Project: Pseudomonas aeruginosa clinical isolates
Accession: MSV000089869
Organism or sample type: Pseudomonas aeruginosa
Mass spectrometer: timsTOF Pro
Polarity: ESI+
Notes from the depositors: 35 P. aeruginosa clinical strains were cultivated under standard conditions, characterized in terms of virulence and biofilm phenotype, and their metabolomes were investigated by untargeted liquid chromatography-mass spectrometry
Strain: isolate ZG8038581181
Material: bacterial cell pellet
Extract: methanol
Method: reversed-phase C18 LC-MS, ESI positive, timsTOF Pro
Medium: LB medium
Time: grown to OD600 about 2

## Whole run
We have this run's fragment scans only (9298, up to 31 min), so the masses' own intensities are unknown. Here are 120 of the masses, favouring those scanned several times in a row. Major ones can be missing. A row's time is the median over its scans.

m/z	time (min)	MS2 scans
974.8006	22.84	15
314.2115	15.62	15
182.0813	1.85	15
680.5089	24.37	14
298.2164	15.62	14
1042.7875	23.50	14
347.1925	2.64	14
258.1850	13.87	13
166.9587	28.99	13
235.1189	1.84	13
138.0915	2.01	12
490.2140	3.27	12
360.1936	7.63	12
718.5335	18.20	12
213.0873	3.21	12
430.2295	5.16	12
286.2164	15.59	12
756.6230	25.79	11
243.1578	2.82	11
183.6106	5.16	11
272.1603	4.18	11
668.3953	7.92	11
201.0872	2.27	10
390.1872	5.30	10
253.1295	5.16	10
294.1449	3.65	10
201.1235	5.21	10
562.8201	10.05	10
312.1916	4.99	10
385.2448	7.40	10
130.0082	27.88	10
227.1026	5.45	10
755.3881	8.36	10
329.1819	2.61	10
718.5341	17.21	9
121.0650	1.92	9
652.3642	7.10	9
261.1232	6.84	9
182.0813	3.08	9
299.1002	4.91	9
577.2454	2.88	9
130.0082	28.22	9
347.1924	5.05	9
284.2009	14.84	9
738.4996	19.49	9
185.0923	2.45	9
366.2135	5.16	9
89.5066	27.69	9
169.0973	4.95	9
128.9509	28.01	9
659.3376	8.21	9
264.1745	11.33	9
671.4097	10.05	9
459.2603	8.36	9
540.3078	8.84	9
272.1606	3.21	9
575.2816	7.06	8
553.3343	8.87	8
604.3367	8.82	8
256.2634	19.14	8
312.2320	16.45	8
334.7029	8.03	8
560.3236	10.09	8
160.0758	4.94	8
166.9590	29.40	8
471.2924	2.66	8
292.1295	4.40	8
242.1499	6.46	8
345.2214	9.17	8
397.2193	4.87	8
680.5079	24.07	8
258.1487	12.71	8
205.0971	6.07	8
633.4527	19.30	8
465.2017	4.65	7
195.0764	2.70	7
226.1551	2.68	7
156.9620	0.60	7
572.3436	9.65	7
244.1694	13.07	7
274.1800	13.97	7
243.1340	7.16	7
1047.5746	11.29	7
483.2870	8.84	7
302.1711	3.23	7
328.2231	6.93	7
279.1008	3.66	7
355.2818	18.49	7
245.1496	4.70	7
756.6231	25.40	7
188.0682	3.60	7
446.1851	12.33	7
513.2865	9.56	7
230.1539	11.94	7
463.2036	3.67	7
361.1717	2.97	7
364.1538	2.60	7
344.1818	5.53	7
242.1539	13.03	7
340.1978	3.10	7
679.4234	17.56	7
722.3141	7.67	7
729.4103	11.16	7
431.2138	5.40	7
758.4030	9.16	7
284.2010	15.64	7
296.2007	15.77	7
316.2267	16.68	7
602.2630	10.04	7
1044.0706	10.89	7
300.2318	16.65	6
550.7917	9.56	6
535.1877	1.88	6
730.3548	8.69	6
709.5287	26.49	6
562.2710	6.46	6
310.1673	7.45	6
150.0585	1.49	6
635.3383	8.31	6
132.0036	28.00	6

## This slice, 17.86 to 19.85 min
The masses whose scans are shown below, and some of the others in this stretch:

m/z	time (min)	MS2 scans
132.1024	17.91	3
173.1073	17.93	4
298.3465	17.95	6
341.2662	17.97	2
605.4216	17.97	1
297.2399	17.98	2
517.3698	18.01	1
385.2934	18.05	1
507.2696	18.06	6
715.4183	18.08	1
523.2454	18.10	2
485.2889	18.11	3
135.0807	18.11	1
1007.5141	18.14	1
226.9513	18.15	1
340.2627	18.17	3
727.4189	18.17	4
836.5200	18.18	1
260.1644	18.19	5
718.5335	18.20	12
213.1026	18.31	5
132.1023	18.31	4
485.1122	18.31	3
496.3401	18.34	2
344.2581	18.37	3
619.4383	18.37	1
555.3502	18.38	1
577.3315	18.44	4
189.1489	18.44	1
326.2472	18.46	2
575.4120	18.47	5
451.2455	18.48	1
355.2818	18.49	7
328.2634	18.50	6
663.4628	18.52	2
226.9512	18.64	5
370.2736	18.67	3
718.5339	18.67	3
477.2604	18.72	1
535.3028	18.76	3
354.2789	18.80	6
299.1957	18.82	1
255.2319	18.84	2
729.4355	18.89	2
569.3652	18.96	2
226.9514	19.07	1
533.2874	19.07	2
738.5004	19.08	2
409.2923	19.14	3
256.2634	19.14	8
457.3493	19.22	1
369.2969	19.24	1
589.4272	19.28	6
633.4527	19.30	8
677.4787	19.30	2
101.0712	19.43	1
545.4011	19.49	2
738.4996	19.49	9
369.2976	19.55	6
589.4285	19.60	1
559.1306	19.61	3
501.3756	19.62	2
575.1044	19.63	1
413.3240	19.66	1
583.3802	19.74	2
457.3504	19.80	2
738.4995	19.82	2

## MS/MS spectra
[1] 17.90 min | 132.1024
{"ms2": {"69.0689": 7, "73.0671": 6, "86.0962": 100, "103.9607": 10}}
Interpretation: C6H14NO2+; most likely C6H13NO2 as [M+H]+. No structure assigned. (p = 0.99).
Chance of each structure for C6H13NO2 [M+H]+:
Leucine, CC(C)CC(N)C(=O)O, p=26%
Isoleucine, CCC(C)C(N)C(=O)O, p=8%
other, p=66%
Fragment ions:
86.0962 C5H12N+ (CH2O2 lost)

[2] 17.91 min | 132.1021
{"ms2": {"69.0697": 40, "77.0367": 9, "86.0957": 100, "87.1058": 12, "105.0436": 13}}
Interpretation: C6H14NO2+; most likely C6H13NO2 as [M+H]+. No structure assigned. (p = 0.97). Class: Carboxylic acids and derivatives.
Chance of each structure for C6H13NO2 [M+H]+:
Leucine, CC(C)CC(N)C(=O)O, p=36%
Isoleucine, CCC(C)C(N)C(=O)O, p=10%
Norleucine, CCCCC(N)C(=O)O, p=6%
other, p=48%
Fragment ions:
86.0957 C5H12N+ (CH2O2 lost)
69.0697 C5H9+ (CH5NO2 lost)

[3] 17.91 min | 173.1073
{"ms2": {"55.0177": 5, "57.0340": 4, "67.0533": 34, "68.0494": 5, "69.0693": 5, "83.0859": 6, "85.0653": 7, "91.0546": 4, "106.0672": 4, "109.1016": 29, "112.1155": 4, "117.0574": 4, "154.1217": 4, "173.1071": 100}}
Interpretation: Tentative composition C11H13N2+.

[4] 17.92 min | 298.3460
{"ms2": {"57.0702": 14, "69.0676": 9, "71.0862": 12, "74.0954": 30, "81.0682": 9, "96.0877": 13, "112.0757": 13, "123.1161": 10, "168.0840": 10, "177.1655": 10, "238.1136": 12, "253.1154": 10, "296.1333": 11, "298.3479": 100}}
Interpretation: Composition C20H44N+; not identified further. This scan alone may not settle the call.

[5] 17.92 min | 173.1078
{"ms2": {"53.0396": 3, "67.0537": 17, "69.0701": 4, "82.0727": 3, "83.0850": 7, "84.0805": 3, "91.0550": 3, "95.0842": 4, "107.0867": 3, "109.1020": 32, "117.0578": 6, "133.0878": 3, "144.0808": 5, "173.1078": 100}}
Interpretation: Composition C11H13N2+; not identified further.

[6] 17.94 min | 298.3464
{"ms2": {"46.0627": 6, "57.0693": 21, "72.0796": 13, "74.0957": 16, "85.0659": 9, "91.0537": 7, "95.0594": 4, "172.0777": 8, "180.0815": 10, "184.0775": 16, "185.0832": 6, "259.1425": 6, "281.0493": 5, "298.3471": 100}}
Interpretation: Composition C20H44N+; not identified further.

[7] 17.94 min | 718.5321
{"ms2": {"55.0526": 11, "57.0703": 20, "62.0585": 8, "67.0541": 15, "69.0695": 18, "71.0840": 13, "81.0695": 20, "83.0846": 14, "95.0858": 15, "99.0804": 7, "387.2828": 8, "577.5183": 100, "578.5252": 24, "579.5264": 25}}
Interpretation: By mass alone: 99.0804 C6H11O+, 95.0858 C7H11+, 81.0695 C6H9+, 69.0695 C5H9+, 67.0541 C5H7+, 57.0703 C4H9+.

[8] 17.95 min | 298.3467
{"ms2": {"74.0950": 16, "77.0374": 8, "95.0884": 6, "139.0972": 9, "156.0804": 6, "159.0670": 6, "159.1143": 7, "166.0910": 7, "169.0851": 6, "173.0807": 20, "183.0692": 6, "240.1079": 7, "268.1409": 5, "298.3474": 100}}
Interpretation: Tentative composition C20H44N+.

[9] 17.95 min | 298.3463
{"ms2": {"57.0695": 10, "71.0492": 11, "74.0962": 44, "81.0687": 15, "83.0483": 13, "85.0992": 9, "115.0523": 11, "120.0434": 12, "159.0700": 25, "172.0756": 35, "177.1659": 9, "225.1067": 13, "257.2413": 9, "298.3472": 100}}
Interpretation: Composition C20H44N+; not identified further.

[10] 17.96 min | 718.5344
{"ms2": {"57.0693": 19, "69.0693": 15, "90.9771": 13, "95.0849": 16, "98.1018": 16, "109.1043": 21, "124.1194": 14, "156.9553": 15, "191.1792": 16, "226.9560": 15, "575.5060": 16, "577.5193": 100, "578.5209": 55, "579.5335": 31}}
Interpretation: Fragments are those of a phosphatidylethanolamine. Mass fits PE 34:1, C39H76NO8P, as [M+H]+.
Fragment ions:
579.5335 C37H71O4+
577.5193 C37H69O4+
575.5060 C37H67O4+
191.1792 C14H23+
156.9553 C4NO4P+•
95.0849 C7H11+
69.0693 C5H9+
57.0693 C4H9+

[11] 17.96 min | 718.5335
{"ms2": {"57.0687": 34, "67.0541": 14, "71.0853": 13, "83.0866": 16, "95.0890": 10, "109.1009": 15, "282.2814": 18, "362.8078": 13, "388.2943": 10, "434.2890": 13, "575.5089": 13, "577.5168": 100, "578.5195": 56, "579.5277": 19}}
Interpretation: Mass differences fit C2H8NO4P to 577.5168. By mass alone: 109.1009 C8H13+, 71.0853 C5H11+, 67.0541 C5H7+.

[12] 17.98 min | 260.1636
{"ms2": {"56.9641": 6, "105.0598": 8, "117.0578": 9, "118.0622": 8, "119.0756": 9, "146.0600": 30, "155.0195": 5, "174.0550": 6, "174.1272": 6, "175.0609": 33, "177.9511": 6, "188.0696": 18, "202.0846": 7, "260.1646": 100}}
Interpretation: C16H22NO2+; most likely C16H21NO2 as [M+H]+. No structure assigned.

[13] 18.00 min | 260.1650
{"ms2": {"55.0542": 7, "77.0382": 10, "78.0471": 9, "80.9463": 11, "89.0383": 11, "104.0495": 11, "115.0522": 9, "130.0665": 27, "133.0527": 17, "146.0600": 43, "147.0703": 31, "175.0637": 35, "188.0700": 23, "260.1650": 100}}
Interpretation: Tentatively 2-heptyl-3-hydroxy-4(1H)-Quinolone, CCCCCCCc1nc2ccccc2c(O)c1O (C16H21NO2, [M+H]+). (p = 0.68).
Chance of each structure for C16H21NO2 [M+H]+:
2-heptyl-3-hydroxy-4(1H)-Quinolone, CCCCCCCc1nc2ccccc2c(O)c1O, p=68%
other, p=32%
Fragment ions:
260.1650 C16H22NO2+ (precursor)
188.0700 C11H10NO2+ (C5H12 lost)
175.0637 C10H9NO2+•
146.0600 C9H8NO+
133.0527 C8H7NO+•
104.0495 C7H6N+
89.0383 C7H5+
78.0471 C6H6+•
77.0382 C6H5+
55.0542 C4H7+

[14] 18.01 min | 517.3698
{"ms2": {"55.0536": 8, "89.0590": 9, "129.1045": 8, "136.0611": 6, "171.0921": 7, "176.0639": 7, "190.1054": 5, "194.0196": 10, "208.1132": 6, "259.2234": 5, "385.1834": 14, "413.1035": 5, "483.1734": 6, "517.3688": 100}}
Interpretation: By mass alone: 171.0921 C11H11N2+, 55.0536 C4H7+.

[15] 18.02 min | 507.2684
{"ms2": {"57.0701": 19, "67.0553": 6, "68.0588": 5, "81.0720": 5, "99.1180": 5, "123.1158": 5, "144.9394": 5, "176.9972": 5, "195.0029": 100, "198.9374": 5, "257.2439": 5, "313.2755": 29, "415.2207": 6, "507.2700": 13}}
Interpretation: Probably LPG 16:0, C22H45O9P, as [M+Na]+. (p = 0.81).
Fragment ions:
507.2700 C22H45NaO9P+ (precursor)
415.2207 C19H37NaO6P+ (C3H8O3 lost)
195.0029 C3H9NaO6P+
67.0553 C5H7+
57.0701 C4H9+

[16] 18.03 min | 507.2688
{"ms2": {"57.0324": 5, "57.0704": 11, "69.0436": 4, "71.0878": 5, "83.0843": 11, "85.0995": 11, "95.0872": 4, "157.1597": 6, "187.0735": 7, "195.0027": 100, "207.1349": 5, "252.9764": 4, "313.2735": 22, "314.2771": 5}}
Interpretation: Tentatively the lipid LPG 16:0 (C22H45O9P, [M+Na]+). This scan alone may not settle the call. (p = 0.54).
Fragment ions:
313.2735 C19H37O3+
207.1349 C11H20NaO2+
195.0027 C3H9NaO6P+
157.1597 C10H21O+
57.0704 C4H9+

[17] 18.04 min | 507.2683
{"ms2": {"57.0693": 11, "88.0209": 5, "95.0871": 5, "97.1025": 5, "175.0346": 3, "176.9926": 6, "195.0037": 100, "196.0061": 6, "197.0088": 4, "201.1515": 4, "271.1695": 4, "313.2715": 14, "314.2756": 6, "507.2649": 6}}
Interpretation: Tentatively the lipid LPG 16:0 (C22H45O9P, [M+Na]+). This scan alone may not settle the call. (p = 0.54).
Fragment ions:
507.2649 C22H45NaO9P+ (precursor)
195.0037 C3H9NaO6P+
176.9926 C3H7NaO5P+
57.0693 C4H9+

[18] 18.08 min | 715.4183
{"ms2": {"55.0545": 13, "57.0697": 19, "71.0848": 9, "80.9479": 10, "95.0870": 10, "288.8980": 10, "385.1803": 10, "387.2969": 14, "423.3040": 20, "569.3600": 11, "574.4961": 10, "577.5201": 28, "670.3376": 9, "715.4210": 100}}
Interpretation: Mass differences fit C6H10O4 to 569.3600. By mass alone: 57.0697 C4H9+, 55.0545 C4H7+.

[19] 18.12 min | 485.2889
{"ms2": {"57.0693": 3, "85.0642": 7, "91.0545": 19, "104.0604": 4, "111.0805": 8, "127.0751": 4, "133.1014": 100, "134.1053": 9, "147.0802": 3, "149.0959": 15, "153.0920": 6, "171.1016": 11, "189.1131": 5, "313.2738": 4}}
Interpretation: Appears at about the same time as scan 15, and the two masses fit one molecule, C22H45O9P, as [M+Na]+ there and [M+H]+ here. Without that clue: Likely CCCc1ccc(C2OC(C(O)CO)C3OC(c4ccc(CCC)cc4)OC(CCC)C3O2)cc1 (C29H40O6, [M+H]+). (p = 0.73).
Chance of each structure for C29H40O6 [M+H]+:
CCCc1ccc(C2OC(C(O)CO)C3OC(c4ccc(CCC)cc4)OC(CCC)C3O2)cc1, p=73%
other, p=27%
Fragment ions:
189.1131 C9H17O4+
171.1016 C9H15O3+
153.0920 C9H13O2+
149.0959 C10H13O+
133.1014 C10H13+
111.0805 C7H11O+
91.0545 C7H7+ benzyl/tropylium
85.0642 C5H9O+

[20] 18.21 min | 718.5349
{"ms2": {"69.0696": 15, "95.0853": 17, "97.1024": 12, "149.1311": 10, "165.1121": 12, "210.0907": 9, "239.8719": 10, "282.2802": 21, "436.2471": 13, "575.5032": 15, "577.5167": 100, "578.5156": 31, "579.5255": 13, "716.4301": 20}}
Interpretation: [M+H]+ of PE 34:1, C39H76NO8P (rule-based lipid annotation). Only the total of carbons and double bonds is known.
Fragment ions:
578.5156 C36H68NO4+
575.5032 C37H67O4+
436.2471 C20H39NO7P+
282.2802 C18H36NO+
210.0907 C14H12NO+
165.1121 C7H17O4+
95.0853 C7H11+
69.0696 C5H9+

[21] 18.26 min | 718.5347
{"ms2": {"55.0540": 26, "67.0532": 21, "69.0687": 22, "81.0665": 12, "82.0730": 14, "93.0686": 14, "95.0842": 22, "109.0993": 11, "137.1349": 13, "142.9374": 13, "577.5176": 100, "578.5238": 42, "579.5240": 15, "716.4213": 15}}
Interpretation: Fragments are those of a phosphatidylethanolamine. Mass fits PE 34:1, C39H76NO8P, as [M+H]+.
Fragment ions:
577.5176 C37H69O4+
55.0540 C4H7+

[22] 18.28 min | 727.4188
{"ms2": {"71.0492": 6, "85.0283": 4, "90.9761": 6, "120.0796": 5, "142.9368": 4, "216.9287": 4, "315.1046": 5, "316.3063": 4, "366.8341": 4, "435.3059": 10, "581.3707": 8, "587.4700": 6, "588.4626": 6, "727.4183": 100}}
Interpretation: By mass alone: 85.0283 C4H5O2+, 71.0492 C4H7O+.

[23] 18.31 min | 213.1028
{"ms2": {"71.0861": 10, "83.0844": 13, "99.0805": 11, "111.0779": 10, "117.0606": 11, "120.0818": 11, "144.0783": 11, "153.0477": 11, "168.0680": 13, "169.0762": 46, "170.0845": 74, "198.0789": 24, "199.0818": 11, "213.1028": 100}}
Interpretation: C13H13N2O+; most likely C13H12N2O as [M+H]+. No structure assigned. (p = 0.93).
Chance of each structure for C13H12N2O [M+H]+:
Harmine, COc1ccc2c(c1)[nH]c1c(C)nccc12, p=29%
6-Methoxyharman, COc1ccc2[nH]c3c(C)nccc3c2c1, p=17%
7-methoxy-1-methyl-2H-pyrido[3,4-b]indole, COc1ccc2c3cc[nH]c(C)c-3nc2c1, p=4%
other, p=50%
Fragment ions:
213.1028 C13H13N2O+ (precursor)
198.0789 C12H10N2O+•
170.0845 C11H10N2+•
169.0762 C11H9N2+ (C2H4O lost)
168.0680 C11H8N2+•
120.0818 C8H10N+ (C5H3NO lost)

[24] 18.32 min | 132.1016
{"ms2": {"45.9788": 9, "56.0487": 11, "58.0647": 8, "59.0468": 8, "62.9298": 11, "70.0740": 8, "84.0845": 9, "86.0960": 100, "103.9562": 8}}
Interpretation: C6H14NO2+; most likely C6H13NO2 as [M+H]+. No structure assigned. (p = 0.97).
Chance of each structure for C6H13NO2 [M+H]+:
Isoleucine, CCC(C)C(N)C(=O)O, p=12%
other, p=88%
Fragment ions:
86.0960 C5H12N+ (CH2O2 lost)
58.0647 C3H8N+ (C3H6O2 lost)
56.0487 C3H6N+ (C3H8O2 lost)

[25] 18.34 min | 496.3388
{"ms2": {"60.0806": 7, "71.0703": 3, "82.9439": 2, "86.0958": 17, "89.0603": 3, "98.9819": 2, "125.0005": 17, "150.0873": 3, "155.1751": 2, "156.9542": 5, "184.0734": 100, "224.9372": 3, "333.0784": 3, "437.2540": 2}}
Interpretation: Composition C24H51NO7P+; not identified further. (p = 1.00). Class: Glycerophospholipids.
Fragment ions:
184.0734 C5H15NO4P+
156.9542 CH2O7P+
125.0005 C2H6O4P+
86.0958 C5H12N+
60.0806 C3H10N+

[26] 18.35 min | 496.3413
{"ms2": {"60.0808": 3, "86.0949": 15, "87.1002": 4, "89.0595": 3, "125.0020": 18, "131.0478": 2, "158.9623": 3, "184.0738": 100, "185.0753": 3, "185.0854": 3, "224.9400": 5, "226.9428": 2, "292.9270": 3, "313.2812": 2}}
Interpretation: Composition C24H51NO7P+; not identified further. This scan alone may not settle the call. (p = 0.91).
Fragment ions:
184.0738 C5H15NO4P+

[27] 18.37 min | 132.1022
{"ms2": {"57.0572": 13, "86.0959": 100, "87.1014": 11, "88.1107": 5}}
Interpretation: Composition C6H14NO2+; not identified further. Possibly formed in the source. (p = 1.00).
Fragment ions:
86.0959 C5H12N+ (CH2O2 lost)

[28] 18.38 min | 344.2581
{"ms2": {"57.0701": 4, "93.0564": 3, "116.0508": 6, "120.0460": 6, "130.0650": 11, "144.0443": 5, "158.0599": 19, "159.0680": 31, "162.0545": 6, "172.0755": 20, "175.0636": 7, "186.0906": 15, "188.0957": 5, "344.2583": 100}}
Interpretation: C22H34NO2+; most likely C22H33NO2 as [M+H]+. No structure assigned. (p = 0.95). Class: Quinolines and derivatives.
Chance of each structure for C22H33NO2 [M+H]+:
1-hydroxy-2-tridecylquinolin-4-one, CCCCCCCCCCCCCc1cc(=O)c2ccccc2n1O, p=46%
2-dodecyl-1-hydroxy-3-methylquinolin-4-one, CCCCCCCCCCCCc1c(C)c(=O)c2ccccc2n1O, p=13%
3-dodecyl-1-hydroxy-2-methylquinolin-4-one, CCCCCCCCCCCCc1c(C)n(O)c2ccccc2c1=O, p=4%
other, p=37%
Fragment ions:
344.2583 C22H34NO2+ (precursor)
186.0906 C12H12NO+
175.0636 C10H9NO2+•
172.0755 C11H10NO+
162.0545 C9H8NO2+
159.0680 C10H9NO+•
158.0599 C10H8NO+
144.0443 C9H6NO+
130.0650 C9H8N+
93.0564 C6H7N+•
57.0701 C4H9+

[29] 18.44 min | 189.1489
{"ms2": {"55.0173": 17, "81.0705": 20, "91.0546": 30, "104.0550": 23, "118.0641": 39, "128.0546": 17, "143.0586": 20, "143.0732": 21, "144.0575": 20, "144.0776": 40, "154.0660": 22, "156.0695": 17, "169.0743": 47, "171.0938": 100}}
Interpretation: Unknown.

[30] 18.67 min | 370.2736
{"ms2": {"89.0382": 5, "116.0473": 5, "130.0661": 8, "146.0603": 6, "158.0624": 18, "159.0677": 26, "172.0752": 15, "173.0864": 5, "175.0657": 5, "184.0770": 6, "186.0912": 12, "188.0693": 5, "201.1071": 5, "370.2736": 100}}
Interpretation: Composition C24H36NO2+; not identified further. (p = 0.98).
Fragment ions:
370.2736 C24H36NO2+ (precursor)
186.0912 C12H12NO+
172.0752 C11H10NO+
159.0677 C10H9NO+•
146.0603 C9H8NO+
130.0661 C9H8N+
89.0382 C7H5+

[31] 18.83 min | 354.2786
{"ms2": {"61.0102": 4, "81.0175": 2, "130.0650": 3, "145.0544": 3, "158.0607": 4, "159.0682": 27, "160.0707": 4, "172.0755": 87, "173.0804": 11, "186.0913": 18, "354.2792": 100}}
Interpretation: C24H36NO+; most likely C24H35NO as [M+H]+. No structure assigned. (p = 0.98). Class: Quinolines and derivatives.
Chance of each structure for C24H35NO [M+H]+:
CCCCCCCCC=CCCCCCc1cc(=O)c2ccccc2[nH]1 (in silico), p=12%
other, p=88%
Fragment ions:
354.2792 C24H36NO+ (precursor)
186.0913 C12H12NO+
172.0755 C11H10NO+
159.0682 C10H9NO+•
158.0607 C10H8NO+

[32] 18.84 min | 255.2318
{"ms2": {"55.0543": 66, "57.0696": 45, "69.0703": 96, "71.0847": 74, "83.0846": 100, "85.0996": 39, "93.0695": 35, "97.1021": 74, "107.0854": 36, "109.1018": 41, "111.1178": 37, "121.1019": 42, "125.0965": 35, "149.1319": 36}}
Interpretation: Composition C16H31O2+; not identified further. (p = 1.00). Class: Fatty Acyls.
Fragment ions:
125.0965 C8H13O+
121.1019 C9H13+
111.1178 C8H15+
109.1018 C8H13+
107.0854 C8H11+
97.1021 C7H13+
93.0695 C7H9+
83.0846 C6H11+
71.0847 C5H11+
69.0703 C5H9+
57.0696 C4H9+
55.0543 C4H7+

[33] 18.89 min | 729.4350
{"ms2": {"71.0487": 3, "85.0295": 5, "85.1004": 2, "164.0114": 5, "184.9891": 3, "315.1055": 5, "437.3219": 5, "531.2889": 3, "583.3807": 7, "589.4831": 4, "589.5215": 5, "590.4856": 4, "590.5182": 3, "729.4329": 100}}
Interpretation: Not annotated.

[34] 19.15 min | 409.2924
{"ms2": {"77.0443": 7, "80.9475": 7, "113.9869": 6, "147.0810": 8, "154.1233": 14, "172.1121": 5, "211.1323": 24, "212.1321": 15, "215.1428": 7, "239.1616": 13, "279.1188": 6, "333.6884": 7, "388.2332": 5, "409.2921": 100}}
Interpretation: By mass alone: 172.1121 C12H14N+, 154.1233 C9H16NO+.

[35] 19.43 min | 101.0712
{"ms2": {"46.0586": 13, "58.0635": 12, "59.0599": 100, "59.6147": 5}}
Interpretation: Composition C4H9N2O+; not identified further. (p = 0.94).
Fragment ions:
59.0599 C2H7N2+ (C2H2O lost)

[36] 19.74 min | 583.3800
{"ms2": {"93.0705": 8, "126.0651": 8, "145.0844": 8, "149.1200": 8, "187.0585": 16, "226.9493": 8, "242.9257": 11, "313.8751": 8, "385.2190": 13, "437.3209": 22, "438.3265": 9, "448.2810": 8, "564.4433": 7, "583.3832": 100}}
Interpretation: Mass differences fit C6H10O4 to 437.3209. By mass alone: 93.0705 C7H9+.

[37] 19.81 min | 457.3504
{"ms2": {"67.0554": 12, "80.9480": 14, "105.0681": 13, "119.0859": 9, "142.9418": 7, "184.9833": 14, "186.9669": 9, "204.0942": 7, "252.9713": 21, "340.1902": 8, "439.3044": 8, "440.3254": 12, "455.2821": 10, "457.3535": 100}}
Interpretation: Mass differences fit NH3 to 440.3254. By mass alone: 119.0859 C9H11+.

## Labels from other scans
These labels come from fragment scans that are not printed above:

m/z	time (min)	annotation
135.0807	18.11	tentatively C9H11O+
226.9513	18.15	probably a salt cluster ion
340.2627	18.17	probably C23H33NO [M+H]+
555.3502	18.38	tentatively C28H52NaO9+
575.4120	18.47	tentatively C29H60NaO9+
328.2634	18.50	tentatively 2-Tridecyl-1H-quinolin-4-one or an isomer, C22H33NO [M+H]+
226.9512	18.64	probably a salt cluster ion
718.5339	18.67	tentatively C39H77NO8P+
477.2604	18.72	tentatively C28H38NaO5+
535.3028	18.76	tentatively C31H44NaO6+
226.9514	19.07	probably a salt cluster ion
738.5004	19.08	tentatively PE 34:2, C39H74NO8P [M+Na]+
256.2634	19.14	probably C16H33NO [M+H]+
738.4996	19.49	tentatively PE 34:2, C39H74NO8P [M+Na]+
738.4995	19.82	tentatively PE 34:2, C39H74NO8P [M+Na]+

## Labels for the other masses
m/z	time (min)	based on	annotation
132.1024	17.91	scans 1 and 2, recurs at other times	probably C6H13NO2 [M+H]+ (perhaps background, or a peak's tail)
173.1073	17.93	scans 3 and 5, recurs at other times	tentatively C11H13N2+ (perhaps background, or a peak's tail)
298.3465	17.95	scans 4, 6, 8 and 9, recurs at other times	probably C20H44N+ (perhaps background, or a peak's tail)
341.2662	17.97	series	probably an ethoxylated polymer, one of a series 44.026 Da apart in neutral mass
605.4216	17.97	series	probably an ethoxylated polymer, one of a series 44.026 Da apart in neutral mass
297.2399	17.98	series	probably an ethoxylated polymer, one of a series 44.026 Da apart in neutral mass
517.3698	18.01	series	probably an ethoxylated polymer, one of a series 44.026 Da apart in neutral mass
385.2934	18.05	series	probably an ethoxylated polymer, one of a series 44.026 Da apart in neutral mass
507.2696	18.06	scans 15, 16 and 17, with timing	likely LPG 16:0, C22H45O9P [M+Na]+, though it may just be [M+Na]+ of the molecule that gives 485.2889 (C29H40O6)
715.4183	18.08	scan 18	unknown
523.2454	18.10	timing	probably [M+K]+ of the molecule that gives 485.2889 (C29H40O6)
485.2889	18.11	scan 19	likely CCCc1ccc(C2OC(C(O)CO)C3OC(c4ccc(CCC)cc4)OC(CCC)C3O2)cc1, C29H40O6 [M+H]+
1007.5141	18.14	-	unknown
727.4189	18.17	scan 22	unknown
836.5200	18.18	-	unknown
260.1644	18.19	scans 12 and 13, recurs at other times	tentatively 2-heptyl-3-hydroxy-4(1H)-Quinolone, C16H21NO2 [M+H]+ (perhaps background, or a peak's tail)
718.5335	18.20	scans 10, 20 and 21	PE 34:1, C39H76NO8P [M+H]+
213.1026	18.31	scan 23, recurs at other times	probably C13H12N2O [M+H]+ (perhaps background, or a peak's tail)
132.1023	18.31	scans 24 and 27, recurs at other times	probably C6H13NO2 [M+H]+ (perhaps background, or a peak's tail)
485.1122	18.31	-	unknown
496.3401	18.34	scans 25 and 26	C24H51NO7P+
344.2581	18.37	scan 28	probably C22H33NO2 [M+H]+
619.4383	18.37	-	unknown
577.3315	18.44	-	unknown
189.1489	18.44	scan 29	unknown
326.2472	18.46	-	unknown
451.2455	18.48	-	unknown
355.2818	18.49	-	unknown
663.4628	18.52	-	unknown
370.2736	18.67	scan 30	C24H36NO2+
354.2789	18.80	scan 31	probably C24H35NO [M+H]+
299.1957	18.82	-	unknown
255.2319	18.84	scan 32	C16H31O2+
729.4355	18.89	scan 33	unknown
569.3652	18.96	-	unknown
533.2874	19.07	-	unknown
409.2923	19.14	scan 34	unknown
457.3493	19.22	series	probably an ethoxylated polymer, one of a series 44.026 Da apart in neutral mass
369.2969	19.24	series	probably an ethoxylated polymer, one of a series 44.026 Da apart in neutral mass
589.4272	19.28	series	probably an ethoxylated polymer, one of a series 44.026 Da apart in neutral mass
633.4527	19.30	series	probably an ethoxylated polymer, one of a series 44.026 Da apart in neutral mass
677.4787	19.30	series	probably an ethoxylated polymer, one of a series 44.026 Da apart in neutral mass
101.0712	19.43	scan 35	C4H9N2O+
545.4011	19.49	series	probably an ethoxylated polymer, one of a series 44.026 Da apart in neutral mass
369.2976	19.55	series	probably an ethoxylated polymer, one of a series 44.026 Da apart in neutral mass
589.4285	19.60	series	probably an ethoxylated polymer, one of a series 44.026 Da apart in neutral mass
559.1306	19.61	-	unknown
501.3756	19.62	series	probably an ethoxylated polymer, one of a series 44.026 Da apart in neutral mass
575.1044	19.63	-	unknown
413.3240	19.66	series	probably an ethoxylated polymer, one of a series 44.026 Da apart in neutral mass
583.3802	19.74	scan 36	unknown
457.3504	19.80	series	probably an ethoxylated polymer, one of a series 44.026 Da apart in neutral mass

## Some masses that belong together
- At 18.11 min, 2 masses probably come from one molecule, likely CCCc1ccc(C2OC(C(O)CO)C3OC(c4ccc(CCC)cc4)OC(CCC)C3O2)cc1 (C29H40O6): 485.2889 [M+H]+ and 523.2454 [M+K]+.